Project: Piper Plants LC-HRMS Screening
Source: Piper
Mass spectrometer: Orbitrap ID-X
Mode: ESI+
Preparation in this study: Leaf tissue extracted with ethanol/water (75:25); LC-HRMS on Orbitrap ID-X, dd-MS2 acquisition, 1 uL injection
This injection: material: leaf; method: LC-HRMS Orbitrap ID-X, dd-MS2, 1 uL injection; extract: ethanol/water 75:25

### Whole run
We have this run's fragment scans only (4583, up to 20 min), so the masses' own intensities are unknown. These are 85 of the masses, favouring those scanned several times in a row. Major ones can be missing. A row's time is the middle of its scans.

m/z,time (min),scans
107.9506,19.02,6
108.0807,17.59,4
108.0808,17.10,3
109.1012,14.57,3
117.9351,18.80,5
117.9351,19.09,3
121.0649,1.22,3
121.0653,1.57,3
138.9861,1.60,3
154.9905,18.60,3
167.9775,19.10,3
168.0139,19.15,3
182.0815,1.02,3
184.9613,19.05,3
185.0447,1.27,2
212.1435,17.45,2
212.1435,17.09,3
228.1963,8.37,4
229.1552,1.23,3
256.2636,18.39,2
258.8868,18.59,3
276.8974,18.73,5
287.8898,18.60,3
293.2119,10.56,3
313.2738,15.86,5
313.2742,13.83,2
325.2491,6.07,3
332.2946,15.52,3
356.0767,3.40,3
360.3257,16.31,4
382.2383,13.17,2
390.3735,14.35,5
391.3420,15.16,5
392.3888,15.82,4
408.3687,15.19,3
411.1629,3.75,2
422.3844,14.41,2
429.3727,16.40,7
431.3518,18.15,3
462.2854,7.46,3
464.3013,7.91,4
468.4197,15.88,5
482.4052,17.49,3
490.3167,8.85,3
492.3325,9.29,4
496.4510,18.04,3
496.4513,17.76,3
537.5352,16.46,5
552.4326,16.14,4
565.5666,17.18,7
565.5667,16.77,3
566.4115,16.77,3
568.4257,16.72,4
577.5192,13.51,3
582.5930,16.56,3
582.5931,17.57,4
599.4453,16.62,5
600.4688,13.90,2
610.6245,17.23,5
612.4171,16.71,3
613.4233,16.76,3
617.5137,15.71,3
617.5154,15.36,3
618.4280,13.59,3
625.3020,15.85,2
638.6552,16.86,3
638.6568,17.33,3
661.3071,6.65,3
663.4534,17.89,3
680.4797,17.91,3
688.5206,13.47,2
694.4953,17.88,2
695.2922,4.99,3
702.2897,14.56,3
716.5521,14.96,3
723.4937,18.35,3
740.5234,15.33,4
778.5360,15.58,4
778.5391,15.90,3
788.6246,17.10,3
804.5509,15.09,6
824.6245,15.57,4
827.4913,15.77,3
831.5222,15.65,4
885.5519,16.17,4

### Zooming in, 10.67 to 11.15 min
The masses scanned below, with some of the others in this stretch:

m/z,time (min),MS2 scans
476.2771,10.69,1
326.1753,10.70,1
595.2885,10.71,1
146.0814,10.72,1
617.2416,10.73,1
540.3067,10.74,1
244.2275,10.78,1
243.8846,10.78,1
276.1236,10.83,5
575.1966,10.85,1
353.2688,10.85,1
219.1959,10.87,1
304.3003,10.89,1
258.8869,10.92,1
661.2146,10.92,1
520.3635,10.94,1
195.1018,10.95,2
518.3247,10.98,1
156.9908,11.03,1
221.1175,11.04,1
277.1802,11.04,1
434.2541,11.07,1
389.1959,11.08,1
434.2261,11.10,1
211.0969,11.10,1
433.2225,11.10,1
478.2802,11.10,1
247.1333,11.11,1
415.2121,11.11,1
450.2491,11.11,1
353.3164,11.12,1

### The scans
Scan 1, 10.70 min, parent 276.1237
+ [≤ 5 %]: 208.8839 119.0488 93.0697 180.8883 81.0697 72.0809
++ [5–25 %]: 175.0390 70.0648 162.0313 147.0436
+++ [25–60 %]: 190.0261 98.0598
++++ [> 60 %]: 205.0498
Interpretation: Likely formula C15H17NO4 ([M+H]+, ion C15H18NO4+).
Chance of each structure for C15H17NO4 [M+H]+:
COc1cc2c(cc1C=CC(=O)N1CCCC1)OCO2, p=49%
COc1cc(C=CC(=O)N2CCCC2)cc2c1OCO2, p=5%
not listed, p=46%
Peak assignments:
70.0648 C4H8N+
98.0598 C5H8NO+
147.0436 C9H7O2+
175.0390 C10H7O3+
190.0261 C10H6O4+•
205.0498 C11H9O4+

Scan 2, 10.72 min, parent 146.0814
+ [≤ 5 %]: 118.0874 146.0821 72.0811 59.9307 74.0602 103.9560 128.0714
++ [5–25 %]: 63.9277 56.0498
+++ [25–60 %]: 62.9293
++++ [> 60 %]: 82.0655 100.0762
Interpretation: Likely formula C6H11NO3 ([M+H]+, ion C6H12NO3+). Likely class: Carboxylic acids and derivatives.
Chance of each structure for C6H11NO3 [M+H]+:
CN1CC(O)CC1C(=O)O, p=37%
O=C(O)C1CCC(O)CN1, p=7%
(4-hydroxy-1-methylpyrrolidin-2-yl) formate, CN1CC(O)CC1OC=O, p=4%
not listed, p=52%
Peak assignments:
56.0498 C3H6N+
82.0655 C5H8N+
100.0762 C5H10NO+
146.0821 C6H12NO3+ precursor

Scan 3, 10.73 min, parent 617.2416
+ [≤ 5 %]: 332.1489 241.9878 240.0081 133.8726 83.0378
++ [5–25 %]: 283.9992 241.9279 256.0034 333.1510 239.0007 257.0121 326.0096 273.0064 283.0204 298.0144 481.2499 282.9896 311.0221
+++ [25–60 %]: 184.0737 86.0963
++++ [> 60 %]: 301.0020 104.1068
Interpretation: Low-mass fragments fit 104.1068 C5H14NO+, 86.0963 C5H12N+. Commonly read as 104.1068 (choline), though other structures fit.

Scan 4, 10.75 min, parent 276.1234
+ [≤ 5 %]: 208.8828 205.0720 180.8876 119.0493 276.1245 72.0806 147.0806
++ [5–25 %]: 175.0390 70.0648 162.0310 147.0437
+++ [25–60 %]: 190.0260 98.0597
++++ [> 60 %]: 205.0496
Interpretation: Likely formula C15H17NO4 ([M+H]+, ion C15H18NO4+).
Chance of each structure for C15H17NO4 [M+H]+:
COc1cc2c(cc1C=CC(=O)N1CCCC1)OCO2, p=49%
COc1cc(C=CC(=O)N2CCCC2)cc2c1OCO2, p=5%
not listed, p=46%
Peak assignments:
70.0648 C4H8N+
98.0597 C5H8NO+
147.0437 C9H7O2+
175.0390 C10H7O3+
190.0260 C10H6O4+•
205.0496 C11H9O4+
276.1245 C15H18NO4+ precursor

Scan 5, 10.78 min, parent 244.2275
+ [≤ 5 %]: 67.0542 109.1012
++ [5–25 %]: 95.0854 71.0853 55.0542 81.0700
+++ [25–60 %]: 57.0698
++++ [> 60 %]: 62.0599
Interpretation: [M+H]+, C14H29NO2, CCCCCCCCCCCC(=O)NCCO, N-lauroylethanolamine [level 2] Branching and double-bond position are not determined by this spectrum. Compound class: Organic nitrogen compounds > Organonitrogen compounds.
Peak assignments:
55.0542 C4H7+
57.0698 C4H9+
62.0599 C2H8NO+
67.0542 C5H7+
71.0853 C5H11+
81.0700 C6H9+
95.0854 C7H11+
109.1012 C8H13+

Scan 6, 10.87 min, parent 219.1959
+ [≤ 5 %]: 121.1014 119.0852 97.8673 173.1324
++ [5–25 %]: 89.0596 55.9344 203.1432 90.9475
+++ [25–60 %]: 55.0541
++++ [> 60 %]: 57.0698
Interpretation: Likely formula C12H26O3 ([M+H]+, ion C12H27O3+). Likely class: Organooxygen compounds.
Chance of each structure for C12H26O3 [M+H]+:
1-[2-(2-butoxyethoxy)ethoxy]butane, CCCCOCCOCCOCCCC, p=16%
2-(2-octoxyethoxy)ethanol, CCCCCCCCOCCOCCO, p=3%
not listed, p=81%
Peak assignments:
55.0541 C4H7+
57.0698 C4H9+
121.1014 C9H13+

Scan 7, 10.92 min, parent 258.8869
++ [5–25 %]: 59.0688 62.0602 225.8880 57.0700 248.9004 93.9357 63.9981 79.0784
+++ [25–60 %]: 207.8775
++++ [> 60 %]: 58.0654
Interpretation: Low-mass fragments fit 58.0654 C3H8N+, 57.0700 C4H9+.

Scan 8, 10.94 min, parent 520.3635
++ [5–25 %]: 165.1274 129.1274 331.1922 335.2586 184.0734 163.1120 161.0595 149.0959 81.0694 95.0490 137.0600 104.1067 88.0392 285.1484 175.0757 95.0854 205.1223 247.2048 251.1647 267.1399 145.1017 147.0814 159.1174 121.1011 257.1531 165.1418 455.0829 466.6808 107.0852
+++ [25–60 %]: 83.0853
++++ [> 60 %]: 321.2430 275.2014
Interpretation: Best ion formula, uncertain: C30H50NO6+.
Peak assignments:
81.0694 C6H9+
83.0853 C6H11+
88.0392 C3H6NO2+
95.0490 C6H7O+
95.0854 C7H11+
104.1067 C5H14NO+
107.0852 C8H11+
121.1011 C9H13+
129.1274 C8H17O+
137.0600 C8H9O2+
145.1017 C11H13+
149.0959 C10H13O+
159.1174 C12H15+
161.0595 C10H9O2+
163.1120 C11H15O+
165.1274 C11H17O+
175.0757 C11H11O2+
205.1223 C13H17O2+
247.2048 C17H27O+
251.1647 C15H23O3+
257.1531 C17H21O2+
275.2014 C18H27O2+
285.1484 C18H21O3+
321.2430 C20H33O3+
335.2586 C21H35O3+

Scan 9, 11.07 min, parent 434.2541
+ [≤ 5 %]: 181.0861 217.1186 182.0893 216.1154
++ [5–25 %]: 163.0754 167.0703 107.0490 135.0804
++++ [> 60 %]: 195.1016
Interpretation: Ion formula C24H36NO6+; adduct and structure open.
Peak assignments:
107.0490 C7H7O+
135.0804 C9H11O+
163.0754 C10H11O2+
167.0703 C9H11O3+
181.0861 C10H13O3+
195.1016 C11H15O3+

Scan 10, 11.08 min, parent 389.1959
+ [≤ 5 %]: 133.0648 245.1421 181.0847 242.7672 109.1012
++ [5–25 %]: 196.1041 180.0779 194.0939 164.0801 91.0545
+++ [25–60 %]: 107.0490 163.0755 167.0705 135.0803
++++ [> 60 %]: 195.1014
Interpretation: Ion formula C22H29O6+; adduct and structure open. Likely class: Phenols.
Peak assignments:
91.0545 C7H7+
107.0490 C7H7O+
133.0648 C9H9O+
135.0803 C9H11O+
163.0755 C10H11O2+
167.0705 C9H11O3+
195.1014 C11H15O3+

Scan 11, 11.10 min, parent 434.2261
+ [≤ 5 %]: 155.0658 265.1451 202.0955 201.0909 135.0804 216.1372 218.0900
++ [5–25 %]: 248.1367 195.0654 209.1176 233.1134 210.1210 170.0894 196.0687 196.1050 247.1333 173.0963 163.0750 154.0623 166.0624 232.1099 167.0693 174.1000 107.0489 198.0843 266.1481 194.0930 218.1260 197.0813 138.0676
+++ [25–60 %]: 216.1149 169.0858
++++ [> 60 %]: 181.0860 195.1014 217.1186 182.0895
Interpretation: [M+H]+ of C24H32O7, probably 3,4-dimethyl-2,5-bis(3,4,5-trimethoxyphenyl)oxolane, COc1cc(C2OC(c3cc(OC)c(OC)c(OC)c3)C(C)C2C)cc(OC)c1OC. Likely class: Furanoid lignans. The selected precursor is its M+1 isotope peak.

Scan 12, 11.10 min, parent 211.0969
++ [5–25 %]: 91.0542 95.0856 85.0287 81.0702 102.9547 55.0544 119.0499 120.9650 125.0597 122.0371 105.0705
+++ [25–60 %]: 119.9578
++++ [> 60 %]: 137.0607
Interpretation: Ion formula C11H15O4+; adduct and structure open. This scan alone may not settle the call.

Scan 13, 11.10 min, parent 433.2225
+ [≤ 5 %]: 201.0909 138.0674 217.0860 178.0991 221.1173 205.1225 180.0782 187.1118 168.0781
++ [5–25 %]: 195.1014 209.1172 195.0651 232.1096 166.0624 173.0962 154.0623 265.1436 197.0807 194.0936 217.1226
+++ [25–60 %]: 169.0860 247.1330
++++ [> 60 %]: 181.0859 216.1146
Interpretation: [M+H]+, C24H32O7, COc1cc(C2OC(c3cc(OC)c(OC)c(OC)c3)C(C)C2C)cc(OC)c1OC, 3,4-dimethyl-2,5-bis(3,4,5-trimethoxyphenyl)oxolane [level 2] A positional isomer or stereoisomer could give the same spectrum. Belongs to Lignans, neolignans and related compounds > Furanoid lignans.
Peak assignments:
166.0624 C9H10O3+•
169.0860 C9H13O3+ (*c1cc(OC)c(OC)c(OC)c1)
173.0962 C12H13O+
181.0859 C10H13O3+
187.1118 C13H15O+
195.0651 C10H11O4+
195.1014 C11H15O3+
197.0807 C10H13O4+
201.0909 C13H13O2+
205.1225 C13H17O2+
209.1172 C12H17O3+
216.1146 C14H16O2+•
217.0860 C13H13O3+
217.1226 C14H17O2+
221.1173 C13H17O3+
232.1096 C14H16O3+•
247.1330 C15H19O3+
265.1436 C15H21O4+ (*C1OC(c2cc(OC)c(OC)c(OC)c2)C(C)C1C)

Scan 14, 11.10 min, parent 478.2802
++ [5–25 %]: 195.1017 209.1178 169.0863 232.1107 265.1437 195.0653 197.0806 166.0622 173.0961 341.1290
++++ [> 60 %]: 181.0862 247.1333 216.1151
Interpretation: Likely formula C26H36O7 ([M+NH4]+, ion C26H40NO7+).
Chance of each structure for C26H36O7 [M+NH4]+:
CCCOc1c(OC)cc(C2OC(c3cc(OC)c(OC)c(OC)c3)C(C)C2C)cc1OC (in silico), p=14%
not listed, p=86%
Peak assignments:
169.0863 C9H13O3+
173.0961 C12H13O+
181.0862 C10H13O3+
195.0653 C10H11O4+
195.1017 C11H15O3+
197.0806 C10H13O4+
209.1178 C12H17O3+
216.1151 C14H16O2+•
247.1333 C15H19O3+
265.1437 C15H21O4+

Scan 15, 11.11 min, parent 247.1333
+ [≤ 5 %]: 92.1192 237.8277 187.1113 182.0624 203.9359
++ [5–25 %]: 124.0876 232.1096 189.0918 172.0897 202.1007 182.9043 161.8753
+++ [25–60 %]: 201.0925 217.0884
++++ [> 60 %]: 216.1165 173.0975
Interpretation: Best ion formula, uncertain: C15H19O3+. This ion alone may not settle the call.

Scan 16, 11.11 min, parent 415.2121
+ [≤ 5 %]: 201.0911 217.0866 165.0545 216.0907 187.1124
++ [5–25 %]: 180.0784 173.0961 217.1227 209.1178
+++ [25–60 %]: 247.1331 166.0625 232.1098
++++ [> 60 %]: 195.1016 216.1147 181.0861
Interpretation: Comes out with scan 13, and the two masses fit one molecule, C24H32O7, as [M+H]+ there and [M+H-H2O]+ here. C24H32O7, seen as [M+H-H2O]+. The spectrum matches 3,4-dimethyl-2,5-bis(3,4,5-trimethoxyphenyl)oxolane, COc1cc(C2OC(c3cc(OC)c(OC)c(OC)c3)C(C)C2C)cc(OC)c1OC (MSI level 2). Compound class: Furanoid lignans.
Peak assignments:
165.0545 C9H9O3+
166.0625 C9H10O3+•
173.0961 C12H13O+
180.0784 C10H12O3+•
181.0861 C10H13O3+
195.1016 C11H15O3+
201.0911 C13H13O2+
209.1178 C12H17O3+
216.1147 C14H16O2+•
217.0866 C13H13O3+
217.1227 C14H17O2+
232.1098 C14H16O3+•
247.1331 C15H19O3+

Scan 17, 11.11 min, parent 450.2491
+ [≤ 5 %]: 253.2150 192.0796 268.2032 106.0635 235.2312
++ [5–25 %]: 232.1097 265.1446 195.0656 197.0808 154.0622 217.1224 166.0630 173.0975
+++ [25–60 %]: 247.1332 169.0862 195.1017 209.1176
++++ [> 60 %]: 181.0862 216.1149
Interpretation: Elutes with scan 13, and together they fit one molecule, C24H32O7, as [M+H]+ there and [M+NH4]+ here. [M+NH4]+ of 3,4-dimethyl-2,5-bis(3,4,5-trimethoxyphenyl)oxolane (C24H32O7); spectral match. COc1cc(C2OC(c3cc(OC)c(OC)c(OC)c3)C(C)C2C)cc(OC)c1OC Stereochemistry is not determined. Class: Furanoid lignans.
Peak assignments:
169.0862 C9H13O3+ (*c1cc(OC)c(OC)c(OC)c1)
181.0862 C10H13O3+
195.0656 C10H11O4+
195.1017 C11H15O3+
197.0808 C10H13O4+
209.1176 C12H17O3+
216.1149 C14H16O2+•
217.1224 C14H17O2+
232.1097 C14H16O3+•
247.1332 C15H19O3+

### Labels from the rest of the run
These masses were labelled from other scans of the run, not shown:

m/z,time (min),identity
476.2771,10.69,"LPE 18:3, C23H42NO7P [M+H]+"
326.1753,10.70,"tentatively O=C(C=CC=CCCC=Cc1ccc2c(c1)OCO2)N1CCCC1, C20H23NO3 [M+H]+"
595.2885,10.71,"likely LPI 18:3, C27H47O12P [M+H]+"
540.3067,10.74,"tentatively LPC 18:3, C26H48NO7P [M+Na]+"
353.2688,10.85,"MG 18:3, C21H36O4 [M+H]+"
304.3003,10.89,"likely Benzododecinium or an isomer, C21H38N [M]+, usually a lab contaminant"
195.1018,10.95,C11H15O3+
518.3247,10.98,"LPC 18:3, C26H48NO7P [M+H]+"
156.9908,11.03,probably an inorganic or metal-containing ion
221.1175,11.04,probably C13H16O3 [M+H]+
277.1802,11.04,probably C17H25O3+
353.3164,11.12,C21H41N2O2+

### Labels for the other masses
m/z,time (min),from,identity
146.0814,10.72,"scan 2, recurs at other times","probably C6H11NO3 [M+H]+ (perhaps background, or a peak's tail)"
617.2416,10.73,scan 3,unassigned
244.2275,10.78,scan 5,"putatively N-lauroylethanolamine or an isomer, C14H29NO2 [M+H]+"
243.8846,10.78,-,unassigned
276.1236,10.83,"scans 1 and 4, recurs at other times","probably C15H17NO4 [M+H]+ (perhaps background, or a peak's tail)"
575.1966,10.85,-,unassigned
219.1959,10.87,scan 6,probably C12H26O3 [M+H]+
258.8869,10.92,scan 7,unassigned
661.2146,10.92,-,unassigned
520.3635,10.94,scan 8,tentatively C30H50NO6+
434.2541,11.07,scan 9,C24H36NO6+
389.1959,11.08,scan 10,C22H29O6+
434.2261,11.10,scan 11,perhaps an isotope peak of C24H33O7+
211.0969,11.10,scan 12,probably C11H15O4+
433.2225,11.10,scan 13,"putatively 3,4-dimethyl-2,5-bis(3,4,5-trimethoxyphenyl)oxolane, C24H32O7 [M+H]+"
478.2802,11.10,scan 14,probably C26H36O7 [M+NH4]+
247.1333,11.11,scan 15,tentatively C15H19O3+
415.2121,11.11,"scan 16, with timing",probably [M+H-H2O]+ of the molecule that gives 433.2225 (C24H32O7)
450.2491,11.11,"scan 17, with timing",probably [M+NH4]+ of the molecule that gives 433.2225 (C24H32O7)

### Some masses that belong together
- At 11.10 min, 3 masses probably come from one molecule, putatively 3,4-dimethyl-2,5-bis(3,4,5-trimethoxyphenyl)oxolane (C24H32O7): 433.2225 [M+H]+, 450.2491 [M+NH4]+ and 415.2121 [M+H-H2O]+.